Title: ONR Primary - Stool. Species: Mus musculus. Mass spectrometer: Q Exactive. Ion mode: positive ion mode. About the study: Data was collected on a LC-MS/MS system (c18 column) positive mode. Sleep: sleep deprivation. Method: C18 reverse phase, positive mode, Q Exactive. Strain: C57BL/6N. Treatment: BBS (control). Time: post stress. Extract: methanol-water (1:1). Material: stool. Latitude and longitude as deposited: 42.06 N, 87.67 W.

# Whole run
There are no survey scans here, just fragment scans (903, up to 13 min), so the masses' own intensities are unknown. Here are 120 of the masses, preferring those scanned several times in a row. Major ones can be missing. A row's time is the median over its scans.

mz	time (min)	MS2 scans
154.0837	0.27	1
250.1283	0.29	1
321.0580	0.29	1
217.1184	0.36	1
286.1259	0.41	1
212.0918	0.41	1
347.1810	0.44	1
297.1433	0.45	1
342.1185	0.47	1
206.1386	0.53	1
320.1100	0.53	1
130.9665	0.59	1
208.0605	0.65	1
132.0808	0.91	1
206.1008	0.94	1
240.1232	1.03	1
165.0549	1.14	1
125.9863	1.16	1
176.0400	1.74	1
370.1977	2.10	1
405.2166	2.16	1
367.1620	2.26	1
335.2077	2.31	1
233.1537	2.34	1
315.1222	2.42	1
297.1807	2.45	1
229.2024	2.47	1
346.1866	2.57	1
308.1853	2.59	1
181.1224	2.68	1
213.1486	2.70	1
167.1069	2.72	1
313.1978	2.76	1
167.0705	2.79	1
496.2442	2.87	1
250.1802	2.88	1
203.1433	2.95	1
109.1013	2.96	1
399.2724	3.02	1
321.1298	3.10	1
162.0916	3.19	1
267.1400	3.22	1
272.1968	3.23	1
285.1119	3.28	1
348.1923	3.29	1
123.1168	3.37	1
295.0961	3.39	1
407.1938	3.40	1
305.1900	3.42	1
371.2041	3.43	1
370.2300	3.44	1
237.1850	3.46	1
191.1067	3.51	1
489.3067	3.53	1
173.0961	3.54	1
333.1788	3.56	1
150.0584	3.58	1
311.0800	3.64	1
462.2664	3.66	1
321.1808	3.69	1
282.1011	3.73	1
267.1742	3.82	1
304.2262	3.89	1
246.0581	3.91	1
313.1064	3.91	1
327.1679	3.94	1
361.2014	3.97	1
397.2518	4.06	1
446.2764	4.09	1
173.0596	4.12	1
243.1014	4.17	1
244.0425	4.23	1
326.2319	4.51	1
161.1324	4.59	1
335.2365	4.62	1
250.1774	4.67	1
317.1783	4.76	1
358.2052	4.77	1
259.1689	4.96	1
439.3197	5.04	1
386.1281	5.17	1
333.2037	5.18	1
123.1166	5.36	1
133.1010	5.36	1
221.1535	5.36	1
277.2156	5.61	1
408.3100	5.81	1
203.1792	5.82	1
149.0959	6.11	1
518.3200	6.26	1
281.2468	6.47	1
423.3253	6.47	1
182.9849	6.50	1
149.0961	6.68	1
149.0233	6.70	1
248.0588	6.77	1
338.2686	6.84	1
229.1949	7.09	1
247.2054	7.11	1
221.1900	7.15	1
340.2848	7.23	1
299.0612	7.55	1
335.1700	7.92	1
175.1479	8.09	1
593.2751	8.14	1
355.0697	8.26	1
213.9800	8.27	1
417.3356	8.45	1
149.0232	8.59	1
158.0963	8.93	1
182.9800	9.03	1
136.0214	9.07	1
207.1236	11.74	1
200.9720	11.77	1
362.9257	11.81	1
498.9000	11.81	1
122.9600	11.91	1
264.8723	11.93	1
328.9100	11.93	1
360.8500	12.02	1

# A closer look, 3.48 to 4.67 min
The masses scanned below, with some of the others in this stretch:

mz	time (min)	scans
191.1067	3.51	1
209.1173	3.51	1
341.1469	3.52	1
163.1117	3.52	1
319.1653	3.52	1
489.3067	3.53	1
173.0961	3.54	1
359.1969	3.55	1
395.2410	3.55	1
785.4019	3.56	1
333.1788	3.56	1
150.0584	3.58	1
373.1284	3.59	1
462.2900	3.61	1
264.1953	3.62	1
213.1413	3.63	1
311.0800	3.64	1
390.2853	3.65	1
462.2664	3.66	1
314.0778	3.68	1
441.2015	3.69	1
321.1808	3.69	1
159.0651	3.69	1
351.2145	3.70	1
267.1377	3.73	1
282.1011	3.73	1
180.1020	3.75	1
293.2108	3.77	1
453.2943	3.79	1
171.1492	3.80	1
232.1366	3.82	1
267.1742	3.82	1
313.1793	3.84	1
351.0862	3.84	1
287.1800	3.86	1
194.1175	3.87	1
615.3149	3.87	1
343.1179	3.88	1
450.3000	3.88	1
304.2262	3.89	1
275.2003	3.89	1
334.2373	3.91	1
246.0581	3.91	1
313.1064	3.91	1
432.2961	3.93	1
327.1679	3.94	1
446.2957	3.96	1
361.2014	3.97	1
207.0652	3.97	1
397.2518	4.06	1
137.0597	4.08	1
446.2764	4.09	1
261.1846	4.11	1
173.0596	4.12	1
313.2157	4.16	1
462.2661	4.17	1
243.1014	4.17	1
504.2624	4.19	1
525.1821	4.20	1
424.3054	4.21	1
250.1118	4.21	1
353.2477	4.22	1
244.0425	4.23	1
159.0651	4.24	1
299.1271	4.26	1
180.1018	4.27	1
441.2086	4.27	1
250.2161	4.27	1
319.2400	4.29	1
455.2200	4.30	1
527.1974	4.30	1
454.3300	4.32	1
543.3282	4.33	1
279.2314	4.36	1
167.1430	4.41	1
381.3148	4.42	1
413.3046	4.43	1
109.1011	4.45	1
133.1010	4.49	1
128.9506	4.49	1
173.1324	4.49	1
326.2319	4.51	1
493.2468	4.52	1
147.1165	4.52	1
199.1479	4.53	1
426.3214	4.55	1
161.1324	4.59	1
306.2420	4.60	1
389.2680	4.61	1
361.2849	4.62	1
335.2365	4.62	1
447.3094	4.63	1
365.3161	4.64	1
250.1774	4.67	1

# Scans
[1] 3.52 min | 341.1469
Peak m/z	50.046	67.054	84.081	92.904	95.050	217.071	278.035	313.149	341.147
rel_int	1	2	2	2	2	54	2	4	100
Tentative composition C17H22N2NaO4+.
Assigned peaks:
- 84.081 C5H10N+
- 217.071 C10H12NNaO3+•
- 341.147 C17H22N2NaO4+ precursor

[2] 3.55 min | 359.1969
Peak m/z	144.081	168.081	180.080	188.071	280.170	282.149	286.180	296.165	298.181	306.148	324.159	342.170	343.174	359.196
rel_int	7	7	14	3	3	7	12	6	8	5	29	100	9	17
Ion C20H27N2O4+, likely [M+H]+ of C20H26N2O4; structure open.
Assigned peaks:
- 144.081 C10H10N+
- 168.081 C12H10N+
- 180.080 C13H10N+
- 282.149 C18H20NO2+ (C2H7NO2 lost)
- 286.180 C18H24NO2+ (C2H3NO2 lost)
- 296.165 C19H22NO2+ (CH5NO2 lost)
- 298.181 C19H24NO2+ (CH3NO2 lost)
- 306.148 C20H20NO2+ (2 H2O + NH3 lost)
- 324.159 C20H22NO3+ (H2O + NH3 lost)
- 342.170 C20H24NO4+ (NH3 lost)
- 359.196 C20H27N2O4+ precursor
Structure candidates for C20H26N2O4 [M+H]+, most likely first:
- 17% O=C(O)CCCCCCCC1NC(C(=O)O)Cc2c1[nH]c1ccccc21 (in silico)
- 83% not listed

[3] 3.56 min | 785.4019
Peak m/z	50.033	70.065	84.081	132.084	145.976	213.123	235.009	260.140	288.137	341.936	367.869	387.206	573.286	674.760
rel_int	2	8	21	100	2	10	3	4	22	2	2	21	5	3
Ion C38H57N8O8S+, likely [M+H]+ of C38H56N8O8S; structure open.
Assigned peaks:
- 70.065 C4H8N+
- 84.081 C5H10N+
- 132.084 C6H14NS+
- 288.137 C12H22N3O3S+
Structure candidates for C38H56N8O8S [M+H]+, most likely first:
- 10% CSCCC(C(=O)NC(CCC(N)=O)C(=O)NC(C(=O)NC(Cc1c[nH]c2ccccc12)C(=O)N1CCCC1C(=O)N1CCCC1C(=O)O)C(C)C)N(C)C (in silico)
- 90% not listed

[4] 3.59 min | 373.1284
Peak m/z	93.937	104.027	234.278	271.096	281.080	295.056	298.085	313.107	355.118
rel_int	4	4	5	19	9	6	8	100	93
Ion C20H21O7+, likely [M+H]+ of C20H20O7; structure open.
Assigned peaks:
- 271.096 C16H15O4+
- 281.080 C17H13O4+ (C3H8O3 lost)
- 313.107 C18H17O5+ (C2H4O2 lost)
- 355.118 C20H19O6+ (H2O lost)

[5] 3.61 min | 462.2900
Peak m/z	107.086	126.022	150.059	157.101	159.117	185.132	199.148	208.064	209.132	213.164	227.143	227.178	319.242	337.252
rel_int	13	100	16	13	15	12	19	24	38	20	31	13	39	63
Tentative composition C23H44NO6S+. This scan alone may not settle the call.
Assigned peaks:
- 107.086 C8H11+
- 126.022 C2H8NO3S+
- 150.059 C5H12NO2S+
- 157.101 C12H13+
- 159.117 C12H15+
- 185.132 C14H17+
- 199.148 C15H19+
- 208.064 C7H14NO4S+
- 209.132 C16H17+
- 213.164 C16H21+
- 227.143 C16H19O+

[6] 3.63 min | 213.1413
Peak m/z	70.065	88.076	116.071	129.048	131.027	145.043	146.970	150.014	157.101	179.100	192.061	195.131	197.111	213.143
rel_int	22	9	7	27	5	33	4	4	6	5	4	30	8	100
Mass differences fit H2O to 195.131. Small ions: 70.065 C4H8N+. No formula scored well. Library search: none.

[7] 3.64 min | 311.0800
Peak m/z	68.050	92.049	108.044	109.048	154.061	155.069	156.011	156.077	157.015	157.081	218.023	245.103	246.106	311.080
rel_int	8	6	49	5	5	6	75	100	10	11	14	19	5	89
[M+H]+ of C12H14N4O4S, probably Sulfadimethoxine, COc1cc(NS(=O)(=O)c2ccc(N)cc2)nc(OC)n1. Likely class: Benzene and substituted derivatives.
Assigned peaks:
- 68.050 C4H6N+
- 92.049 C6H6N+ (*c1ccc(N)cc1)
- 108.044 C6H6NO+
- 154.061 C6H8N3O2+ (*Nc1cc(OC)nc(OC)n1)
- 156.011 C6H6NO2S+ (*S(=O)(=O)c1ccc(N)cc1)
- 156.077 C6H10N3O2+ (*Nc1cc(OC)nc(OC)n1)
- 218.023 C6H8N3O4S+ (*S(=O)(=O)Nc1cc(OC)nc(OC)n1)
- 245.103 C12H13N4O2+ (H2O2S lost)
- 311.080 C12H15N4O4S+ precursor
Structure candidates for C12H14N4O4S [M+H]+, most likely first:
- 79% Sulfadimethoxine, COc1cc(NS(=O)(=O)c2ccc(N)cc2)nc(OC)n1
- 9% sulphamoprine, COc1cc(OC)nc(NS(=O)(=O)c2ccc(N)cc2)n1
- 5% Sulfadoxine, COc1ncnc(NS(=O)(=O)c2ccc(N)cc2)c1OC
- 7% not listed

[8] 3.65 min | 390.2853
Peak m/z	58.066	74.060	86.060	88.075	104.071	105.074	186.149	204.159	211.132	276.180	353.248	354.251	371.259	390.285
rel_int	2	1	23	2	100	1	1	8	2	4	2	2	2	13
Tentative composition C20H40NO6+. This ion alone may not settle the call.
Assigned peaks:
- 204.159 C10H22NO3+
- 390.285 C20H40NO6+ precursor

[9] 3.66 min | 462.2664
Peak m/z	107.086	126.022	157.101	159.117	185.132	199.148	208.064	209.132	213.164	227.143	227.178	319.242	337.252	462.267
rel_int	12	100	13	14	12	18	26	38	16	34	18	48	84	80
Tentative composition C26H40NO4S+.
Assigned peaks:
- 107.086 C8H11+
- 126.022 C2H8NO3S+
- 157.101 C12H13+
- 159.117 C12H15+
- 185.132 C14H17+
- 199.148 C15H19+
- 208.064 C7H14NO4S+
- 209.132 C16H17+
- 213.164 C16H21+
- 227.143 C16H19O+
- 227.178 C17H23+
- 319.242 C24H31+
- 337.252 C24H33O+
- 462.267 C26H40NO4S+ precursor

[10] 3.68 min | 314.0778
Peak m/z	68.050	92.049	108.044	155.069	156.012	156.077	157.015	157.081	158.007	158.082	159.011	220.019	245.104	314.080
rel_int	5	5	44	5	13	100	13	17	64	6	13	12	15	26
Small ions: 156.077 C6H10N3O2+, 108.044 C6H6NO+, 68.050 C4H6N+. No formula scored well. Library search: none.

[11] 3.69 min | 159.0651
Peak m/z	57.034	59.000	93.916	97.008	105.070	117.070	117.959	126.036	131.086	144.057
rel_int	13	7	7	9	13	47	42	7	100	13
Tentative composition C7H11O4+. This scan alone may not settle the call.

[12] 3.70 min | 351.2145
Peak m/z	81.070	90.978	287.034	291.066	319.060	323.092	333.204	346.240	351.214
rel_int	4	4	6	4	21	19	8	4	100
Mass differences fit H2O to 333.204. Small ions: 81.070 C6H9+. No formula scored well. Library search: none.

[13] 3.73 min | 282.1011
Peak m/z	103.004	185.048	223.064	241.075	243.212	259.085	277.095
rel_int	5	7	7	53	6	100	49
Reads as metal adduct ion.

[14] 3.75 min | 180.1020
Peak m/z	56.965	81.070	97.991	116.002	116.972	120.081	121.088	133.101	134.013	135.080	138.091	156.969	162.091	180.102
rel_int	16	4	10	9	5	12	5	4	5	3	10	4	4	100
Composition C10H14NO2+; not identified further.

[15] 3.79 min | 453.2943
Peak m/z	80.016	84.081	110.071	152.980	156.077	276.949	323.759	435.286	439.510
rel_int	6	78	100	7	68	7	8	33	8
Small ions: 110.071 C5H8N3+, 84.081 C5H10N+. Candidate ion formulas, none certain: C23H38N6NaO2+, score 0.08. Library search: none.

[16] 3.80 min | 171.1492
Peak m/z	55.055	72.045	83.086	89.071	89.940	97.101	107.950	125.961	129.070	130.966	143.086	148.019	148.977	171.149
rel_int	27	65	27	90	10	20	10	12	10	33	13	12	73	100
[M+H]+ of C9H18N2O; best candidate, uncertain: 3-Cyclohexyl-1,1-dimethylurea, CN(C)C(=O)NC1CCCCC1.
Assigned peaks:
- 55.055 C4H7+
- 72.045 C3H6NO+ (C6H13N lost)
- 83.086 C6H11+ (C3H8N2O lost)
- 89.071 C3H9N2O+ (C6H10 lost)
- 97.101 C7H13+ (C2H6N2O lost)
- 171.149 C9H19N2O+ precursor
Structure candidates for C9H18N2O [M+H]+, most likely first:
- 59% 3-Cyclohexyl-1,1-dimethylurea, CN(C)C(=O)NC1CCCCC1
- 41% not listed

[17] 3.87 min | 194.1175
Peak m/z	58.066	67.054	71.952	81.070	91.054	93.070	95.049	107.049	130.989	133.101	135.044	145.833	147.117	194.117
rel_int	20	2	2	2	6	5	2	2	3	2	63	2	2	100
[M]+ of C11H16NO2; a weak lead is (4-carboxyphenyl)methyl-trimethylazanium, C[N+](C)(C)Cc1ccc(C(=O)O)cc1 or something close to it.
Assigned peaks:
- 58.066 C3H8N+
- 91.054 C7H7+
- 93.070 C7H9+
- 135.044 C8H7O2+ (C3H9N lost)
- 194.117 C11H16NO2+ precursor
Structure candidates for C11H16NO2 [M]+, most likely first:
- 48% (4-carboxyphenyl)methyl-trimethylazanium, C[N+](C)(C)Cc1ccc(C(=O)O)cc1
- 6% (3-carboxyphenyl)methyl-trimethylazanium, C[N+](C)(C)Cc1cccc(C(=O)O)c1
- 46% not listed

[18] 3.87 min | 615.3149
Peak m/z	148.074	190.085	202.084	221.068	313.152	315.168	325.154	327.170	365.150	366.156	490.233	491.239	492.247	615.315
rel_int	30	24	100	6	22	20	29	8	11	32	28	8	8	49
[M+Na]+ of C33H44N4O6; best candidate, uncertain: Urobilinogen, CCC1=C(C)C(Cc2[nH]c(Cc3[nH]c(CC4NC(=O)C(C)=C4CC)c(C)c3CCC(=O)O)c(CCC(=O)O)c2C)NC1=O. Likely class: Tetrapyrroles and derivatives.
Assigned peaks:
- 148.074 C7H11NNaO+
- 202.084 C10H13NNaO2+
- 313.152 C16H22N2NaO3+
- 315.168 C16H24N2NaO3+
- 327.170 C19H23N2O3+
- 366.156 C22H21N3NaO+
- 615.315 C33H44N4NaO6+ precursor
Structure candidates for C33H44N4O6 [M+Na]+, most likely first:
- 68% Urobilinogen, CCC1=C(C)C(Cc2[nH]c(Cc3[nH]c(CC4NC(=O)C(C)=C4CC)c(C)c3CCC(=O)O)c(CCC(=O)O)c2C)NC1=O
- 8% CCC1=C(C)C(Cc2[nH]c(Cc3[nH]c(CC4NC(=O)C(CC)=C4C)c(C)c3CCC(=O)O)c(CCC(=O)O)c2C)NC1=O
- 24% not listed

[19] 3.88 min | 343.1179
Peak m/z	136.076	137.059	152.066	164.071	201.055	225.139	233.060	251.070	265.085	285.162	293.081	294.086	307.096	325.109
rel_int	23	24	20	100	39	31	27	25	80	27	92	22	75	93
Tentative composition C19H19O6+.
Assigned peaks:
- 137.059 C8H9O2+
- 201.055 C12H9O3+
- 233.060 C16H9O2+
- 251.070 C16H11O3+ (C3H8O3 lost)
- 265.085 C17H13O3+ (C2H6O3 lost)
- 293.081 C18H13O4+
- 307.096 C19H15O4+ (2 H2O lost)

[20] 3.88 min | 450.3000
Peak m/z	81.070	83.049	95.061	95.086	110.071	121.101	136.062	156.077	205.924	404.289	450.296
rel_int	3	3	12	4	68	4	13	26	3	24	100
Small ions: 156.077 C6H10N3O2+, 136.062 C5H6N5+, 121.101 C9H13+, 110.071 C5H8N3+, 95.086 C7H11+, 95.061 C5H7N2+. No formula scored well. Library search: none.

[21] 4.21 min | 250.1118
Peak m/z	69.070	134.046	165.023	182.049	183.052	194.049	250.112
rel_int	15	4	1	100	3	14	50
[M+H]+ of C11H15N5S; best candidate, uncertain: N-(3-methylbut-2-enyl)-2-methylsulfanyl-7H-purin-6-amine, CSc1nc(NCC=C(C)C)c2[nH]cnc2n1.
Assigned peaks:
- 69.070 C5H9+
- 182.049 C6H8N5S+ (C5H8 lost)
- 194.049 C7H8N5S+ (C4H8 lost)
- 250.112 C11H16N5S+ precursor
Structure candidates for C11H15N5S [M+H]+, most likely first:
- 62% N-(3-methylbut-2-enyl)-2-methylsulfanyl-7H-purin-6-amine, CSc1nc(NCC=C(C)C)c2[nH]cnc2n1
- 38% not listed

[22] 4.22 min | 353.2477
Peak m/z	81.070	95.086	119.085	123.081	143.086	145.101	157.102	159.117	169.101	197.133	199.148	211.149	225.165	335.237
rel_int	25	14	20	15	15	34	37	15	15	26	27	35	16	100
Mass differences fit H2O to 335.237. Small ions: 169.101 C13H13+, 159.117 C12H15+, 157.102 C12H13+, 145.101 C11H13+, 143.086 C11H11+, 123.081 C8H11O+, 119.085 C9H11+, 95.086 C7H11+, 81.070 C6H9+. No formula scored well. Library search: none.

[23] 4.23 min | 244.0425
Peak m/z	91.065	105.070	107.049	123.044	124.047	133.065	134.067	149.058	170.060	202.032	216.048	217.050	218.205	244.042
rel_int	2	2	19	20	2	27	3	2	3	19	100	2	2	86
Tentative composition C13H10NO2S+.
Assigned peaks:
- 107.049 C7H7O+
- 123.044 C7H7O2+
- 202.032 C11H8NOS+ (C2H2O lost)
- 216.048 C12H10NOS+ (CO lost)
- 244.042 C13H10NO2S+ precursor

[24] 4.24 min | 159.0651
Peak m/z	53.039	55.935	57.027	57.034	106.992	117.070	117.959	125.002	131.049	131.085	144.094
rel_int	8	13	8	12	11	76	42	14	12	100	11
Tentative composition C7H11O4+. This scan alone may not settle the call.

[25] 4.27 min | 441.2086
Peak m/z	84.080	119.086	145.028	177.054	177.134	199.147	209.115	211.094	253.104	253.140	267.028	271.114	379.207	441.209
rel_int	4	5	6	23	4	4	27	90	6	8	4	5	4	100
Ion C20H34NaO9+, likely [M+Na]+ of C20H34O9; structure open. This scan alone may not settle the call.
Assigned peaks:
- 119.086 C9H11+
- 145.028 C9H5O2+
- 177.054 C10H9O3+
- 209.115 C10H18NaO3+
- 211.094 C9H16NaO4+
- 253.104 C11H18NaO5+
- 253.140 C12H22NaO4+
- 271.114 C11H20NaO6+
- 441.209 C20H34NaO9+ precursor

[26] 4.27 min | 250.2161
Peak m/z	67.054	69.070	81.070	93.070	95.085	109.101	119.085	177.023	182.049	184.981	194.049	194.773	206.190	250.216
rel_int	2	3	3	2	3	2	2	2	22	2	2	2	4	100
Composition C16H28NO+; not identified further. This scan alone may not settle the call.

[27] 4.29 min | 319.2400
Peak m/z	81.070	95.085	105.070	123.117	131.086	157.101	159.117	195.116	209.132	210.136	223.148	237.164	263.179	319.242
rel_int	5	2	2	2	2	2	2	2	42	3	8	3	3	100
Tentative composition C24H31+. This scan alone may not settle the call.
Assigned peaks:
- 81.070 C6H9+
- 95.085 C7H11+
- 105.070 C8H9+
- 123.117 C9H15+
- 131.086 C10H11+
- 157.101 C12H13+
- 159.117 C12H15+
- 195.116 C15H15+
- 209.132 C16H17+
- 223.148 C17H19+ (C7H12 lost)
- 237.164 C18H21+ (C6H10 lost)
- 263.179 C20H23+ (C4H8 lost)
- 319.242 C24H31+ precursor

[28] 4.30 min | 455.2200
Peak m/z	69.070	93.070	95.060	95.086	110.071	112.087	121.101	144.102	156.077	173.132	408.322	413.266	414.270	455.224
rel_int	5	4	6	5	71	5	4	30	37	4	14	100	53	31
Small ions: 156.077 C6H10N3O2+, 144.102 C7H14NO2+, 112.087 C5H10N3+, 110.071 C5H8N3+, 95.060 C5H7N2+, 69.070 C5H9+. No formula scored well. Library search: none.

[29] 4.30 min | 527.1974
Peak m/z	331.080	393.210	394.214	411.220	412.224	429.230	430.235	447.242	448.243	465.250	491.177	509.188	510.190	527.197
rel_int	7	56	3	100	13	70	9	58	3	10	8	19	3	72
Mass differences fit H2O to 509.188, SO3 to 447.242. Candidate ion formulas, none certain: C25H36ClN2O6S+, score 0.11. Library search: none.

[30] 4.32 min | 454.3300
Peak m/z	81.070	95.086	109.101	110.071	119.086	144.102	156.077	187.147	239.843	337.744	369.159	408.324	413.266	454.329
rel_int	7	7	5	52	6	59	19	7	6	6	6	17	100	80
Mass differences fit CH2O2 to 408.324. Small ions: 156.077 C6H10N3O2+, 144.102 C7H14NO2+, 119.086 C9H11+, 110.071 C5H8N3+, 109.101 C8H13+, 95.086 C7H11+, 81.070 C6H9+. No formula scored well. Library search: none.

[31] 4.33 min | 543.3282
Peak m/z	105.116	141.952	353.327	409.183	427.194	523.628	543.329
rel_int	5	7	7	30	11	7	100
Tentative composition C30H48NaO7+. This scan alone may not settle the call.

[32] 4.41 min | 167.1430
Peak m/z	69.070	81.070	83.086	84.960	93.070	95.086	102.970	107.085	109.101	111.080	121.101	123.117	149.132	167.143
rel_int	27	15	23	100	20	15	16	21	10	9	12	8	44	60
Composition C11H19O+; not identified further.
Assigned peaks:
- 69.070 C5H9+ (C6H10O lost)
- 81.070 C6H9+ (C5H10O lost)
- 83.086 C6H11+ (C5H8O lost)
- 93.070 C7H9+ (C4H10O lost)
- 95.086 C7H11+ (C4H8O lost)
- 107.085 C8H11+ (C3H8O lost)
- 109.101 C8H13+ (C3H6O lost)
- 111.080 C7H11O+ (C4H8 lost)
- 121.101 C9H13+ (C2H6O lost)
- 123.117 C9H15+ (C2H4O lost)
- 149.132 C11H17+ (H2O lost)
- 167.143 C11H19O+ precursor

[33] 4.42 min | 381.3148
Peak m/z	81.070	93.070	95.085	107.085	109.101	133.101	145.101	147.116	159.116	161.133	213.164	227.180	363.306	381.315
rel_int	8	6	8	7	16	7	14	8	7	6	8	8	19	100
Composition C27H41O+; not identified further. Likely class: Steroids and steroid derivatives.
Assigned peaks:
- 81.070 C6H9+
- 93.070 C7H9+
- 95.085 C7H11+
- 107.085 C8H11+
- 109.101 C8H13+
- 133.101 C10H13+
- 145.101 C11H13+
- 147.116 C11H15+
- 159.116 C12H15+
- 161.133 C12H17+
- 213.164 C16H21+
- 227.180 C17H23+
- 381.315 C27H41O+ precursor
Structure candidates, most likely first:
- 8% Secalciferol, C=C1CCC(O)CC1=CC=C1CCCC2(C)C1CCC2C(C)CCC(O)C(C)(C)O as [M+H-2H2O]+
- 4% C=C(C)C=CC=C(C)C1=CCC2C3CCC4CC(O)CCC4(C)C3CCC12C as [M+H]+
- 3% CC(C)C(=O)C=CC(C)C1CCC2C3CC=C4CC(O)CCC4(C)C3CCC12C as [M+H-H2O]+
- 85% not listed

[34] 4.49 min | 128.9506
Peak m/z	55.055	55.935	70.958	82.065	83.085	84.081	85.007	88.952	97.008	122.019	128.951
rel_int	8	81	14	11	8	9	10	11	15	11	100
Reads as inorganic or metal-containing ion.

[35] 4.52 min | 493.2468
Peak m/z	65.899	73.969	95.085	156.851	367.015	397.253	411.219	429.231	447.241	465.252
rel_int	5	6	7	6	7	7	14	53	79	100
Mass differences fit CO to 465.252, CH2O2 to 447.241, CH2O2 + H2O to 429.231. Small ions: 95.085 C7H11+. Candidate ion formulas, none certain: C32H33N2O3+, score 0.28. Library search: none.

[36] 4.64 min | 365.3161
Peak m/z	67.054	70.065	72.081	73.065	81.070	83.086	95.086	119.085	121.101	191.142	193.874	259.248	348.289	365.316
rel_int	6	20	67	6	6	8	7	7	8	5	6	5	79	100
Composition C22H41N2O2+; not identified further.
Assigned peaks:
- 67.054 C5H7+
- 70.065 C4H8N+
- 72.081 C4H10N+
- 73.065 C4H9O+
- 81.070 C6H9+
- 83.086 C6H11+
- 95.086 C7H11+
- 119.085 C9H11+
- 121.101 C9H13+
- 348.289 C22H38NO2+ (NH3 lost)
- 365.316 C22H41N2O2+ precursor

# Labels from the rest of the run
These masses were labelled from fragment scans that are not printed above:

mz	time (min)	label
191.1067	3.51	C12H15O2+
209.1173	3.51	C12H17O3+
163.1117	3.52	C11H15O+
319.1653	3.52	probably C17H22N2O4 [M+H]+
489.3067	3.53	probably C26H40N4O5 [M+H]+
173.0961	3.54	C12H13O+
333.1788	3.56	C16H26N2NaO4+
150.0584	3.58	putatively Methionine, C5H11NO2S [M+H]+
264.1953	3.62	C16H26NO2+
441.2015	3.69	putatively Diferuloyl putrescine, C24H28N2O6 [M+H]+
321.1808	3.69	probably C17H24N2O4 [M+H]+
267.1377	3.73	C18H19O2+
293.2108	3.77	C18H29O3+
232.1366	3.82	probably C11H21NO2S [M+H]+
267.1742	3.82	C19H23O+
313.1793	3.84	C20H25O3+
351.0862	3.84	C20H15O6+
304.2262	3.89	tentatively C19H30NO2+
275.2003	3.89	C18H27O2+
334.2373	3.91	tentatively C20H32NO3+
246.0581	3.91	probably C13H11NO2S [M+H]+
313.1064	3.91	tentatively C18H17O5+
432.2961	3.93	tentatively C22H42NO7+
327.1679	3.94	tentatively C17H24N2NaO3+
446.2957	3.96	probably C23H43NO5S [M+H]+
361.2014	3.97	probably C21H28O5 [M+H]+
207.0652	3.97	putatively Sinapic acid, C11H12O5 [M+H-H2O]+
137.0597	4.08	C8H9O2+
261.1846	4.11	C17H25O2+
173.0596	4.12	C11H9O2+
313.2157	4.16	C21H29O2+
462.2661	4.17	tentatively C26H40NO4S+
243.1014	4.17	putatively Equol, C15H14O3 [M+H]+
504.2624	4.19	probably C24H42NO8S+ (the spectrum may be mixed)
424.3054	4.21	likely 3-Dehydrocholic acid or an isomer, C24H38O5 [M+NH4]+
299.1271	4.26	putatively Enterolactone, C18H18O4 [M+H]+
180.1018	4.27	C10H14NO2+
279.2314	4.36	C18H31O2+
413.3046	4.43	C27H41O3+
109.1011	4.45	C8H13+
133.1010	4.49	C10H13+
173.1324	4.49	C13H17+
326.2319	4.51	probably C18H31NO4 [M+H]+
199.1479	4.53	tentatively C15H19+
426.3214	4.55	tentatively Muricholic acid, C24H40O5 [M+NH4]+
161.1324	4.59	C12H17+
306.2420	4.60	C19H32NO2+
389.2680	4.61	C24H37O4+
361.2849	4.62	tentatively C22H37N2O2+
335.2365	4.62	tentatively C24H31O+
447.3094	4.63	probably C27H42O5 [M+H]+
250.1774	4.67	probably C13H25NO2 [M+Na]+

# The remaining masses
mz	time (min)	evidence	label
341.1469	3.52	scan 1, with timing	probably [M+Na]+ of the molecule that gives 319.1653 (C17H22N2O4)
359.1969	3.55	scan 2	probably C20H26N2O4 [M+H]+
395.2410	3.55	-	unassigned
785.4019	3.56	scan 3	probably C38H56N8O8S [M+H]+
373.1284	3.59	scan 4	probably C20H20O7 [M+H]+
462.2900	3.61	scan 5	tentatively C23H44NO6S+
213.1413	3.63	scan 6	unassigned
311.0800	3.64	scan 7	likely Sulfadimethoxine, C12H14N4O4S [M+H]+, often an added standard
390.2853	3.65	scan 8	tentatively C20H40NO6+
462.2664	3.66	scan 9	tentatively C26H40NO4S+
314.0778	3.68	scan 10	unassigned
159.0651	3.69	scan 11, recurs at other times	tentatively C7H11O4+ (perhaps background, or a peak's tail)
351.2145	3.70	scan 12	unassigned
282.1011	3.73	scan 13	probably a metal adduct ion
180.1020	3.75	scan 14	probably C10H14NO2+
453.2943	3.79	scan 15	unassigned
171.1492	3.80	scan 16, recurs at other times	tentatively 3-Cyclohexyl-1,1-dimethylurea, C9H18N2O [M+H]+ (perhaps background, or a peak's tail)
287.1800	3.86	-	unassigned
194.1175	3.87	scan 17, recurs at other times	tentatively (4-carboxyphenyl)methyl-trimethylazanium or an isomer, C11H16NO2 [M]+, usually a lab contaminant (perhaps background, or a peak's tail)
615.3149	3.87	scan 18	tentatively Urobilinogen, C33H44N4O6 [M+Na]+
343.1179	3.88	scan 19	tentatively C19H19O6+
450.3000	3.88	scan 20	unassigned
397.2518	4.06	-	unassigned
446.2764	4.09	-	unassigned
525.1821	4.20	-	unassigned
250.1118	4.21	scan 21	tentatively N-(3-methylbut-2-enyl)-2-methylsulfanyl-7H-purin-6-amine, C11H15N5S [M+H]+
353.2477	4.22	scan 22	unassigned
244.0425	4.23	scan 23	tentatively C13H10NO2S+
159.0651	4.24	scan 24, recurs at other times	tentatively C7H11O4+ (perhaps background, or a peak's tail)
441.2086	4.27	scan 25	probably C20H34O9 [M+Na]+
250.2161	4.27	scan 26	probably C16H28NO+
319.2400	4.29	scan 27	tentatively C24H31+
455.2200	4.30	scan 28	unassigned
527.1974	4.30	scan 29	unassigned
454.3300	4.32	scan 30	unassigned
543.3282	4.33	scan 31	tentatively C30H48NaO7+
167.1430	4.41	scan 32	C11H19O+
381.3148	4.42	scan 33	C27H41O+
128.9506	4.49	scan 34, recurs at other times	probably an inorganic or metal-containing ion (perhaps background, or a peak's tail)
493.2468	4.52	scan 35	unassigned
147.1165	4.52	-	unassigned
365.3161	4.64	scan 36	C22H41N2O2+

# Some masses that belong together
- At 3.52 min, 2 masses probably come from one molecule, C17H22N2O4: 319.1653 [M+H]+ and 341.1469 [M+Na]+.